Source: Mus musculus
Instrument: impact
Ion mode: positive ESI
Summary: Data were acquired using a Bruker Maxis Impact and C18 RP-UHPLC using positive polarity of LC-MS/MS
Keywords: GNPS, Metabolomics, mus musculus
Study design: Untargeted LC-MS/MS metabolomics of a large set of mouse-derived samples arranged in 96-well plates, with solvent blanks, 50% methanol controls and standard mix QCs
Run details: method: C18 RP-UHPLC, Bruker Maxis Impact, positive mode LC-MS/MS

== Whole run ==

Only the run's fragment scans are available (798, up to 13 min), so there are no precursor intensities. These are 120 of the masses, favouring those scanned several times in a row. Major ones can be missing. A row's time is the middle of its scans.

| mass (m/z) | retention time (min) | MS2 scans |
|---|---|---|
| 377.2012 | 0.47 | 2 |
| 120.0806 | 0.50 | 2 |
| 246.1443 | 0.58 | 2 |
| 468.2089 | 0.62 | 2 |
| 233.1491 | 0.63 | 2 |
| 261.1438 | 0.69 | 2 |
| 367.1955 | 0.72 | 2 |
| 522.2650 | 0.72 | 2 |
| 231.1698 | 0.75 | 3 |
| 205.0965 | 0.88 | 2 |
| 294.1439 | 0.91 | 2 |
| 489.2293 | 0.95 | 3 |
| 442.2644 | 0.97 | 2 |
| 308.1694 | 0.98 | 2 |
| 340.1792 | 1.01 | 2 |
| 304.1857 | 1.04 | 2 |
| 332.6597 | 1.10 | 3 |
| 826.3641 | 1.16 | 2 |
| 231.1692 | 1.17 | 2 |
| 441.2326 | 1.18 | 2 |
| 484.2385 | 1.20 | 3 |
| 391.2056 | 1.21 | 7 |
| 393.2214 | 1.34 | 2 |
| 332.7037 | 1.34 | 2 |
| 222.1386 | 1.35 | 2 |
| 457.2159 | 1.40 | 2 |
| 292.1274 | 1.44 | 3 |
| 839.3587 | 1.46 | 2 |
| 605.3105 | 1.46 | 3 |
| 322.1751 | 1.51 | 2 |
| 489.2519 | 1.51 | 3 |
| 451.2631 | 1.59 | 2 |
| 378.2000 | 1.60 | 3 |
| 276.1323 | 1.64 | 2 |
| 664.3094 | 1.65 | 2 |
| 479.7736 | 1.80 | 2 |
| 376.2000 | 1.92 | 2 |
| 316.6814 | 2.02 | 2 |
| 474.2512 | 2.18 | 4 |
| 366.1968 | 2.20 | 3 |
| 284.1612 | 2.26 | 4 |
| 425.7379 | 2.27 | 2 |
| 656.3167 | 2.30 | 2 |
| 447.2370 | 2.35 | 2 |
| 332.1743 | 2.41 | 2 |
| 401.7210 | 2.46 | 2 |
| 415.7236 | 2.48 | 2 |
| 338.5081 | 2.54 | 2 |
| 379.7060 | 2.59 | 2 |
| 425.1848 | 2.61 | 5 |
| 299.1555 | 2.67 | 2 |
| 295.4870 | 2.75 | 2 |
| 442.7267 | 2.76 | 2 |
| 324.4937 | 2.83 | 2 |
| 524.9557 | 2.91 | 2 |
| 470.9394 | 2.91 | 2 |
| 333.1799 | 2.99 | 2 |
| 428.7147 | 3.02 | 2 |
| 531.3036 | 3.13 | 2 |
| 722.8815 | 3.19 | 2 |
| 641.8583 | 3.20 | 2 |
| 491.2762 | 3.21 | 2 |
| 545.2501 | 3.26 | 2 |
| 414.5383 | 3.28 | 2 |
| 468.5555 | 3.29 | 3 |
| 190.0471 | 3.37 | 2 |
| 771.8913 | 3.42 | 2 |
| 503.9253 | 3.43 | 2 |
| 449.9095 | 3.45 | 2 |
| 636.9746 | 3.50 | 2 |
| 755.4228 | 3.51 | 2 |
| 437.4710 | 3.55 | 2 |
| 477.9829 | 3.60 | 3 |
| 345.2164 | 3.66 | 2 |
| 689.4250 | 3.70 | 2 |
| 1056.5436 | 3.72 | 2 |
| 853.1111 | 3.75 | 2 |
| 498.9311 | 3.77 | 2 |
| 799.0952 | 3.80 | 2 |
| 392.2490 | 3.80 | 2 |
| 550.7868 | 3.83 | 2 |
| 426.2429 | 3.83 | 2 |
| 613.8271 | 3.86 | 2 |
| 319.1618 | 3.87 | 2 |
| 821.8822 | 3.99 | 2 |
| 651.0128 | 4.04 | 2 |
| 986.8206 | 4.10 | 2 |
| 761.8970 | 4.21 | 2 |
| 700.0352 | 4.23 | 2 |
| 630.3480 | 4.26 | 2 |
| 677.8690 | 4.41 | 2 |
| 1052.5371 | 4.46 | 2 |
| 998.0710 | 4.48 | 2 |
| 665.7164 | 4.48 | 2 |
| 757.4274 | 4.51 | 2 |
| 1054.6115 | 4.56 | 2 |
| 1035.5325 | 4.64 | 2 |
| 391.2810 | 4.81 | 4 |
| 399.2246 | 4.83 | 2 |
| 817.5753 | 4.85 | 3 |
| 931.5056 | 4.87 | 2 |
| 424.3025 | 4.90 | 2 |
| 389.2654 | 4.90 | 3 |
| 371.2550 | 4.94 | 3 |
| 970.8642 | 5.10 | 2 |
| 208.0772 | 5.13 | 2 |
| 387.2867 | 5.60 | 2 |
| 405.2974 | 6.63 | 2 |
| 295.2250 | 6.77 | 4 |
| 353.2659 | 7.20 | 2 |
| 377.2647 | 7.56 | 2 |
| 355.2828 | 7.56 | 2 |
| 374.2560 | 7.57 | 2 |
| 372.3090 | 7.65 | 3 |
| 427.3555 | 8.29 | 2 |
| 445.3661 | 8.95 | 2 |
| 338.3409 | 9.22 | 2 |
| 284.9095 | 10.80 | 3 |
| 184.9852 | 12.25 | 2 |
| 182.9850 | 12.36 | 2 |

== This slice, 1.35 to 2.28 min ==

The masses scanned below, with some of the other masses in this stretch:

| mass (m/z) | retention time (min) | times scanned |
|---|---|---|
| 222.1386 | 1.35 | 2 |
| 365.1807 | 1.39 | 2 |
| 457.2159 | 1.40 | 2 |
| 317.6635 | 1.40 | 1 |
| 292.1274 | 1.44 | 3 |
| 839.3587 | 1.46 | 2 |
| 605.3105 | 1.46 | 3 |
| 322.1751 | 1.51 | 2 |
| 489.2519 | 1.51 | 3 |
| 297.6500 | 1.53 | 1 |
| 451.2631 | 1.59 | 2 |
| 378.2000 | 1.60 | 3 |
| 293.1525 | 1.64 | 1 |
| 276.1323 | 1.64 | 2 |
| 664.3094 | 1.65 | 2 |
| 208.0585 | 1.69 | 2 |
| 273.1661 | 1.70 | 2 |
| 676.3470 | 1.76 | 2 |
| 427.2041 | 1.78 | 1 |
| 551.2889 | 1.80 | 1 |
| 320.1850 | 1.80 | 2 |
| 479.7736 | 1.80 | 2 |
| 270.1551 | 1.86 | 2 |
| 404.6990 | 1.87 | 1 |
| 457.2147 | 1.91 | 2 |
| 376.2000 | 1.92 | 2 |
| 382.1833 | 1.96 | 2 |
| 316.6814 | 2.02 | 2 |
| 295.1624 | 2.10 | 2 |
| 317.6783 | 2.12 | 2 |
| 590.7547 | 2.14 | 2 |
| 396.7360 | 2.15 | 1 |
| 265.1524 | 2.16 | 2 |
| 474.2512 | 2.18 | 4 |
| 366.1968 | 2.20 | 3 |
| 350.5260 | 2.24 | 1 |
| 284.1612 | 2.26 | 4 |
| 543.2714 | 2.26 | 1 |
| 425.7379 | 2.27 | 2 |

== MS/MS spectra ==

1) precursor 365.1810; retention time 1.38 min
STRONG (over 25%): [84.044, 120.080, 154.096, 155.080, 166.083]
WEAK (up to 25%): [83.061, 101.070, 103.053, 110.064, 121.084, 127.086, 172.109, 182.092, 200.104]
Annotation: Likely Gln-Ala-Phe, CC(NC(=O)C(N)CCC(N)=O)C(=O)NC(Cc1ccccc1)C(=O)O or a close isomer (C17H24N4O5, [M+H]+). (p = 0.73). Class: Polypeptides.
Fragment ions:
83.061 = C4H7N2+
84.044 = C4H6NO+
101.070 = C4H9N2O+
103.053 = C8H7+
120.080 = C8H10N+
127.086 = C6H11N2O+
154.096 = C7H12N3O+
155.080 = C7H11N2O2+
182.092 = C8H12N3O2+

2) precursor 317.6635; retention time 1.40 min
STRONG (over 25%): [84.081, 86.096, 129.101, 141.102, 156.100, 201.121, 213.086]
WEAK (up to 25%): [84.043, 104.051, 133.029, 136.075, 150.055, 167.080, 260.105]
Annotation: Small ions: 86.096 C5H12N+, 84.081 C5H10N+. Commonly read as 86.096 (leucine or isoleucine immonium), 84.081 (lysine or pipecolate immonium), though other structures fit.

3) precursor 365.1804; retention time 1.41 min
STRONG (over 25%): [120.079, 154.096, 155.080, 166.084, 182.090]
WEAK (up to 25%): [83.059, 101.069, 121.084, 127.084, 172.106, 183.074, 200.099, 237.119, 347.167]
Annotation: Likely Gln-Ala-Phe, CC(NC(=O)C(N)CCC(N)=O)C(=O)NC(Cc1ccccc1)C(=O)O or a close isomer (C17H24N4O5, [M+H]+). (p = 0.74). Class: Polypeptides.
Fragment ions:
83.059 = C4H7N2+
101.069 = C4H9N2O+
120.079 = C8H10N+
154.096 = C7H12N3O+
155.080 = C7H11N2O2+
172.106 = C7H14N3O2+
182.090 = C8H12N3O2+
183.074 = C8H11N2O3+
237.119 = C7H17N4O5+
347.167 = C17H23N4O4+ (loss of H2O)

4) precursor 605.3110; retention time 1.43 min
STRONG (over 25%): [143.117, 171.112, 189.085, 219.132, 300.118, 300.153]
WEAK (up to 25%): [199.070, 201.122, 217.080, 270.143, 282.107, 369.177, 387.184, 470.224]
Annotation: Ion C25H45N6O11+, likely [M+H]+ of C25H44N6O11; structure open. (p = 0.84).
Fragment ions:
143.117 = C7H15N2O+
171.112 = C8H15N2O2+
189.085 = C7H13N2O4+
201.122 = C9H17N2O3+
270.143 = C12H20N3O4+
282.107 = C12H16N3O5+
300.118 = C12H18N3O6+
300.153 = C13H22N3O5+
369.177 = C16H25N4O6+
470.224 = C20H32N5O8+

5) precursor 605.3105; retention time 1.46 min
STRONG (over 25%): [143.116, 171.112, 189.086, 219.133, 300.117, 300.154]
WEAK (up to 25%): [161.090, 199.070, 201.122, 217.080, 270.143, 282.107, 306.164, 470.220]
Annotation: Ion C25H45N6O11+, likely [M+H]+ of C25H44N6O11; structure open. (p = 0.84).
Fragment ions:
143.116 = C7H15N2O+
171.112 = C8H15N2O2+
201.122 = C9H17N2O3+
270.143 = C12H20N3O4+
282.107 = C12H16N3O5+
300.117 = C12H18N3O6+
300.154 = C13H22N3O5+
306.164 = C12H24N3O6+
470.220 = C20H32N5O8+

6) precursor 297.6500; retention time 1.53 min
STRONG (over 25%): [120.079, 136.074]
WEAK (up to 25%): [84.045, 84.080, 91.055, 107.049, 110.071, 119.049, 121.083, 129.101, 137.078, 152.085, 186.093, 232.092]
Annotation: Small ions: 84.080 C5H10N+, 84.045 C4H6NO+.

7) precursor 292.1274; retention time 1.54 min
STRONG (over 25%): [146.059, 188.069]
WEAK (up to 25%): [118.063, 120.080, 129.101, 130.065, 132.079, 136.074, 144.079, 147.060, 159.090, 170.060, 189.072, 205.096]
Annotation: Ion formula C14H18N3O4+; adduct and structure open. (p = 0.99). Class: Carboxylic acids and derivatives.
Fragment ions:
118.063 = C8H8N+
120.080 = C8H10N+
130.065 = C9H8N+
132.079 = C9H10N+
136.074 = C8H10NO+
144.079 = C10H10N+
146.059 = C9H8NO+
159.090 = C10H11N2+
170.060 = C11H8NO+
188.069 = C11H10NO2+
205.096 = C11H13N2O2+ (loss of C3H5NO2)

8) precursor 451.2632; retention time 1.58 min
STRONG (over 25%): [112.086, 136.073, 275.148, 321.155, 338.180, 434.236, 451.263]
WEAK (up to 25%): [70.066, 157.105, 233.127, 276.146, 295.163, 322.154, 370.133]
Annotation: [M+H]+ of C21H34N6O5; a weak lead is Arg-Tyr-Ile, CCC(C)C(NC(=O)C(Cc1ccc(O)cc1)NC(=O)C(N)CCCN=C(N)N)C(=O)O or something close to it. (p = 0.51).
Possible structures for C21H34N6O5 [M+H]+ (probability):
Arg-Tyr-Ile, CCC(C)C(NC(=O)C(Cc1ccc(O)cc1)NC(=O)C(N)CCCN=C(N)N)C(=O)O, p=0.05
Arg-Tyr-Leu, CC(C)CC(NC(=O)C(Cc1ccc(O)cc1)NC(=O)C(N)CCCN=C(N)N)C(=O)O, p=0.05
other, p=0.90
Fragment ions:
70.066 = C4H8N+
112.086 = C5H10N3+
233.127 = C13H17N2O2+
275.148 = C14H19N4O2+
295.163 = C15H23N2O4+
322.154 = C19H20N3O2+
338.180 = C15H24N5O4+
434.236 = C21H32N5O5+ (loss of NH3)
451.263 = precursor

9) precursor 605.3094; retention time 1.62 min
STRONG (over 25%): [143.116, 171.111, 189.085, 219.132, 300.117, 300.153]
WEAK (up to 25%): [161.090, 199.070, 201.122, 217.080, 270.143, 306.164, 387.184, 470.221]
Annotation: Ion C25H45N6O11+, likely [M+H]+ of C25H44N6O11; structure open. (p = 0.84).
Fragment ions:
143.116 = C7H15N2O+
161.090 = C6H13N2O3+
171.111 = C8H15N2O2+
201.122 = C9H17N2O3+
270.143 = C12H20N3O4+
300.117 = C12H18N3O6+
300.153 = C13H22N3O5+
306.164 = C12H24N3O6+
470.221 = C20H32N5O8+

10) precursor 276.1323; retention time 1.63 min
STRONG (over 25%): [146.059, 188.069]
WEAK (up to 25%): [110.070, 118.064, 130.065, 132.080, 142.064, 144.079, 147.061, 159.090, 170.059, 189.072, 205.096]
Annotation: Likely Alanyl-tryptophan, CC(N)C(=O)NC(Cc1c[nH]c2ccccc12)C(=O)O or a close isomer (C14H17N3O3, [M+H]+). (p = 0.71). Class: Carboxylic acids and derivatives.
Fragment ions:
110.070 = C5H8N3+
118.064 = C8H8N+
130.065 = C9H8N+
132.080 = C9H10N+
142.064 = C10H8N+
144.079 = C10H10N+
146.059 = C9H8NO+
159.090 = C10H11N2+
170.059 = C11H8NO+
188.069 = C11H10NO2+ (loss of C3H8N2O)
205.096 = C11H13N2O2+ (loss of C3H5NO)

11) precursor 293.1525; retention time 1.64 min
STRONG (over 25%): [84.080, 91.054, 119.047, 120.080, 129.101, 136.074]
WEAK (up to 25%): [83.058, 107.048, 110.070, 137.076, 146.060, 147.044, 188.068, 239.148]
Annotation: Small ions: 120.080 C8H10N+, 91.054 C7H7+, 84.080 C5H10N+. Commonly read as 120.080 (phenylalanine immonium), 91.054 (benzyl or tropylium), 84.080 (lysine or pipecolate immonium), though other structures fit.

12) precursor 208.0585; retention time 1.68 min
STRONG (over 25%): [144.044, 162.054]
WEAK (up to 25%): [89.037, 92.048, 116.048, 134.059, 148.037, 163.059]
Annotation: Ion C10H10NO4+, likely [M+H]+ of C10H9NO4; structure open. (p = 1.00). Class: Indoles and derivatives.
Possible structures for C10H9NO4 [M+H]+ (probability):
2-(7-hydroxy-2-oxo-1,3-dihydroindol-3-yl)acetic acid, O=C(O)CC1C(=O)Nc2c(O)cccc21, p=0.14
2-(6-hydroxy-2-oxo-1,3-dihydroindol-3-yl)acetic acid, O=C(O)CC1C(=O)Nc2cc(O)ccc21, p=0.05
2-(5-hydroxy-2-oxo-1,3-dihydroindol-3-yl)acetic acid, O=C(O)CC1C(=O)Nc2ccc(O)cc21 (in silico), p=0.03
other, p=0.78
Fragment ions:
116.048 = C8H6N+ (loss of C2H4O4)
134.059 = C8H8NO+ (loss of C2H2O3)
144.044 = C9H6NO+ (loss of CH2O2 + H2O)
148.037 = C8H6NO2+ (loss of C2H4O2)
162.054 = C9H8NO2+ (loss of CH2O2)

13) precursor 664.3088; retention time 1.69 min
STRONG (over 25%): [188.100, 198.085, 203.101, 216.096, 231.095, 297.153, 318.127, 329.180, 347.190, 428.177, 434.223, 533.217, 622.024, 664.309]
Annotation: Ion C26H46N7O13+, likely [M+H]+ of C26H45N7O13; structure open. (p = 0.91). Class: Carboxylic acids and derivatives.
Possible structures for C26H45N7O13 [M+H]+ (probability):
CC(C)CC(NC(=O)C(CO)NC(=O)C(CCC(N)=O)NC(=O)C(CO)NC(=O)C(CCC(=O)O)NC(=O)C(N)C(C)O)C(=O)O (in silico), p=0.13
other, p=0.87
Fragment ions:
198.085 = C8H12N3O3+
347.190 = C14H27N4O6+
664.309 = precursor

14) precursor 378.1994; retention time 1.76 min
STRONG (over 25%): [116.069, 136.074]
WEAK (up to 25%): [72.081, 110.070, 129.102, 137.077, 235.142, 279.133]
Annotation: Likely Tyr-Val-Pro, CC(C)C(NC(=O)C(N)Cc1ccc(O)cc1)C(=O)N1CCCC1C(=O)O or a close isomer (C19H27N3O5, [M+H]+). (p = 0.77). Class: Carboxylic acids and derivatives.
Fragment ions:
72.081 = C4H10N+
110.070 = C5H8N3+
116.069 = C5H10NO2+
129.102 = C6H13N2O+
136.074 = C8H10NO+
235.142 = C13H19N2O2+

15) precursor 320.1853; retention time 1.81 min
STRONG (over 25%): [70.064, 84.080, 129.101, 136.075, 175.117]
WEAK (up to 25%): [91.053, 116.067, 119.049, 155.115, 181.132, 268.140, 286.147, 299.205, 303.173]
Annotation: Small ions: 84.080 C5H10N+, 70.064 C4H8N+. Commonly read as 84.080 (lysine or pipecolate immonium), 70.064 (proline immonium), though other structures fit.

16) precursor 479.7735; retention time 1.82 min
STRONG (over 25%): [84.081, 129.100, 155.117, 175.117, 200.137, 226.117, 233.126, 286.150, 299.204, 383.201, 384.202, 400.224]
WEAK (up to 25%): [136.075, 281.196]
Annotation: Small ions: 84.081 C5H10N+. Commonly read as 84.081 (lysine or pipecolate immonium), though other structures fit.

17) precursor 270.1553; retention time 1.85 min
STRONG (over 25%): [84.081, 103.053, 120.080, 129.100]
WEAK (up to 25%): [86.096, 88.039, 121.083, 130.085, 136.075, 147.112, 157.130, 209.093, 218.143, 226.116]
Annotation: Small ions: 86.096 C5H12N+, 84.081 C5H10N+. Commonly read as 84.081 (lysine or pipecolate immonium), though other structures fit.

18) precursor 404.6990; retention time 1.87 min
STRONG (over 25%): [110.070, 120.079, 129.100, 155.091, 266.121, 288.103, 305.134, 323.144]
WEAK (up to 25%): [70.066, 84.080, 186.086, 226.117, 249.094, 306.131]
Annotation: Small ions: 84.080 C5H10N+, 70.066 C4H8N+.

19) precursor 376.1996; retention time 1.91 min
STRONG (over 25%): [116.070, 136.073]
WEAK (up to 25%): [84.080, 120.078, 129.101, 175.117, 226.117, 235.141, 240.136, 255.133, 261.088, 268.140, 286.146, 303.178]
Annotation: Small ions: 116.070 C5H10NO2+, 84.080 C5H10N+.

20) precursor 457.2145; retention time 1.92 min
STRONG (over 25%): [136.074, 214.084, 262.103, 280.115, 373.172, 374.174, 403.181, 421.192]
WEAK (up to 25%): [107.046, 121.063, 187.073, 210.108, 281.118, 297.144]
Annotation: Ion C21H33N2O9+, likely [M+H]+ of C21H32N2O9; structure open. (p = 0.89). Class: Carboxylic acids and derivatives.
Fragment ions:
121.063 = C8H9O+
136.074 = C8H10NO+
187.073 = C12H11O2+
214.084 = C13H12NO2+
280.115 = C14H18NO5+
373.172 = C20H25N2O5+
421.192 = C21H29N2O7+ (loss of 2 H2O)

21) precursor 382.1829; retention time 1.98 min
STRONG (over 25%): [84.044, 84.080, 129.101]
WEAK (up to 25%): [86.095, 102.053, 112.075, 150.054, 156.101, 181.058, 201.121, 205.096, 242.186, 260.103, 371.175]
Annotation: Small ions: 102.053 C4H8NO2+, 86.095 C5H12N+, 84.080 C5H10N+, 84.044 C4H6NO+. Commonly read as 86.095 (leucine or isoleucine immonium), 84.080 (lysine or pipecolate immonium), 84.044 (glutamate or glutamine fragment), though other structures fit.

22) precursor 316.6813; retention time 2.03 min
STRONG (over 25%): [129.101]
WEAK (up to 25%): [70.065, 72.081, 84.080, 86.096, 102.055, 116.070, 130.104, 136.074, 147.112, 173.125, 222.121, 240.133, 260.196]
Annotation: Small ions: 116.070 C5H10NO2+, 86.096 C5H12N+, 84.080 C5H10N+. Commonly read as 84.080 (lysine or pipecolate immonium), though other structures fit.

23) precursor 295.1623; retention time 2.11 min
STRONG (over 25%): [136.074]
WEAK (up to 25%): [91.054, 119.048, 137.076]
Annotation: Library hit: H-Tyr-Leu-OH; C15H22N2O4; [M+H]+; CC(C)CC(NC(=O)C(N)Cc1ccc(O)cc1)C(=O)O. The spectrum does not separate it from H-Tyr-Ile-OH (CCC(C)C(NC(=O)C(N)Cc1ccc(O)cc1)C(=O)O). Class: Organic acids and derivatives > Carboxylic acids and derivatives.
Fragment ions:
91.054 = C7H7+
119.048 = C8H7O+
136.074 = C8H10NO+

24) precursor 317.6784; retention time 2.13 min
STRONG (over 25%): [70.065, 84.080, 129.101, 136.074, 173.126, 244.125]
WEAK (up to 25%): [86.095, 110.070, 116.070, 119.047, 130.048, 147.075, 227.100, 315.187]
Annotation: Small ions: 116.070 C5H10NO2+, 86.095 C5H12N+, 84.080 C5H10N+, 70.065 C4H8N+. Commonly read as 86.095 (leucine or isoleucine immonium), 84.080 (lysine or pipecolate immonium), 70.065 (proline immonium), though other structures fit.

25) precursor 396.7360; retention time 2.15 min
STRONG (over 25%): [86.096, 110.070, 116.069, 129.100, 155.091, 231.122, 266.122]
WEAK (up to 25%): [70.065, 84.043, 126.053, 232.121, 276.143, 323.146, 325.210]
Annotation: Small ions: 116.069 C5H10NO2+, 86.096 C5H12N+, 70.065 C4H8N+. Commonly read as 86.096 (leucine or isoleucine immonium), though other structures fit.

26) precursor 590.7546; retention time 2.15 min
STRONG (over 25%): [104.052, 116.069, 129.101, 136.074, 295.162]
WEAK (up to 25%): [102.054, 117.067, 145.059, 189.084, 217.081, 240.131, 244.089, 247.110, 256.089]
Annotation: Small ions: 116.069 C5H10NO2+, 102.054 C4H8NO2+.

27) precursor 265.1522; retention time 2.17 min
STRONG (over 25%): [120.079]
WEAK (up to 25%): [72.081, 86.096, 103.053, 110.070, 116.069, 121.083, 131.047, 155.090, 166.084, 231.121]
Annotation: Ion C14H21N2O3+, likely [M+H]+ of C14H20N2O3; structure open. (p = 0.95). Class: Carboxylic acids and derivatives.
Possible structures for C14H20N2O3 [M+H]+ (probability):
Valylphenylalanine, CC(C)C(N)C(=O)NC(Cc1ccccc1)C(=O)O, p=0.10
other, p=0.90
Fragment ions:
72.081 = C4H10N+
86.096 = C5H12N+
103.053 = C8H7+
116.069 = C5H10NO2+
120.079 = C8H10N+
166.084 = C9H12NO2+ (loss of C5H9NO)

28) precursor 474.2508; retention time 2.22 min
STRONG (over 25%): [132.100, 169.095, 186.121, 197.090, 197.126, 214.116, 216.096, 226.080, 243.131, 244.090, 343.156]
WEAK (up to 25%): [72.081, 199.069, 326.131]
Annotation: Ion C20H36N5O8+, likely [M+H]+ of C20H35N5O8; structure open. (p = 0.98).
Possible structures for C20H35N5O8 [M+H]+ (probability):
CC(C)CC(NC(=O)C(CCC(=O)O)NC(=O)C(CC(N)=O)NC(=O)C(N)C(C)C)C(=O)O (in silico), p=0.11
CCC(C)C(NC(=O)C(CCC(=O)O)NC(=O)C(CC(N)=O)NC(=O)C(N)C(C)C)C(=O)O (in silico), p=0.04
other, p=0.85
Fragment ions:
72.081 = C4H10N+
132.100 = C6H14NO2+
169.095 = C8H13N2O2+
186.121 = C8H16N3O2+
197.090 = C9H13N2O3+
199.069 = C8H11N2O4+
214.116 = C9H16N3O3+
216.096 = C8H14N3O4+
226.080 = C9H12N3O4+
244.090 = C9H14N3O5+
343.156 = C14H23N4O6+

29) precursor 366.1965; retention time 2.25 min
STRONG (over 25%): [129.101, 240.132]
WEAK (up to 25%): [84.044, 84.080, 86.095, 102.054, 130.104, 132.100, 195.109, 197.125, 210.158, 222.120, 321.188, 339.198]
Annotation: Small ions: 102.054 C4H8NO2+, 86.095 C5H12N+, 84.080 C5H10N+. Commonly read as 86.095 (leucine or isoleucine immonium), 84.080 (lysine or pipecolate immonium), though other structures fit.

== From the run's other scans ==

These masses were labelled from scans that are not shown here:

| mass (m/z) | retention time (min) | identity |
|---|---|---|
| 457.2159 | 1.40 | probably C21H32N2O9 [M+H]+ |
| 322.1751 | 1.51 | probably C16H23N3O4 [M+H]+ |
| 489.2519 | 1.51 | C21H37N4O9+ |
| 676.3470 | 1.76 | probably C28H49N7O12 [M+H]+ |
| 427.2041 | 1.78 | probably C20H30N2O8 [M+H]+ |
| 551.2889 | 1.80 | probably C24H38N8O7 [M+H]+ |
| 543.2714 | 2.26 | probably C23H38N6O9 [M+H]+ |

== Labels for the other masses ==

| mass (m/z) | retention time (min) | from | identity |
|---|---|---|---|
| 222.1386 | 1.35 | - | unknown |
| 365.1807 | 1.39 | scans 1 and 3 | likely Gln-Ala-Phe or an isomer, C17H24N4O5 [M+H]+ |
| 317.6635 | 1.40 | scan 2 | unknown |
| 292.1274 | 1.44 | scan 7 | C14H18N3O4+ |
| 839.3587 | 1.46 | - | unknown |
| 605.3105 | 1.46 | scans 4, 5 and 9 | probably C25H44N6O11 [M+H]+ |
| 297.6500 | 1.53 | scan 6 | unknown |
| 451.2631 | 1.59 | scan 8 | tentatively Arg-Tyr-Ile or an isomer, C21H34N6O5 [M+H]+ |
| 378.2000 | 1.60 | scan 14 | likely Tyr-Val-Pro or an isomer, C19H27N3O5 [M+H]+ |
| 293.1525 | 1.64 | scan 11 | unknown |
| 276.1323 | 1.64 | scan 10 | likely Alanyl-tryptophan or an isomer, C14H17N3O3 [M+H]+ |
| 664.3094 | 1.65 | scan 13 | probably C26H45N7O13 [M+H]+ |
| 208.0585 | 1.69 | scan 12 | probably C10H9NO4 [M+H]+ |
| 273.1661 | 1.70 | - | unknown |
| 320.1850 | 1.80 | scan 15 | unknown |
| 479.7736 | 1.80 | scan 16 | unknown |
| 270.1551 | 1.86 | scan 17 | unknown |
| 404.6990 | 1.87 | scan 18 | unknown |
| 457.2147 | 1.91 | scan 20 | probably C21H32N2O9 [M+H]+ |
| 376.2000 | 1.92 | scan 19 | unknown |
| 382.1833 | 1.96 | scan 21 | unknown |
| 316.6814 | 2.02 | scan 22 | unknown |
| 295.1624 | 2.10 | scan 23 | putatively H-Tyr-Leu-OH or an isomer, C15H22N2O4 [M+H]+ |
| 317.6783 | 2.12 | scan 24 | unknown |
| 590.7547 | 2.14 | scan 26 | unknown |
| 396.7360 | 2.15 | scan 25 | unknown |
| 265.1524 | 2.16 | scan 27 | probably C14H20N2O3 [M+H]+ |
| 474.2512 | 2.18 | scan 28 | probably C20H35N5O8 [M+H]+ |
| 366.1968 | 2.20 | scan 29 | unknown |
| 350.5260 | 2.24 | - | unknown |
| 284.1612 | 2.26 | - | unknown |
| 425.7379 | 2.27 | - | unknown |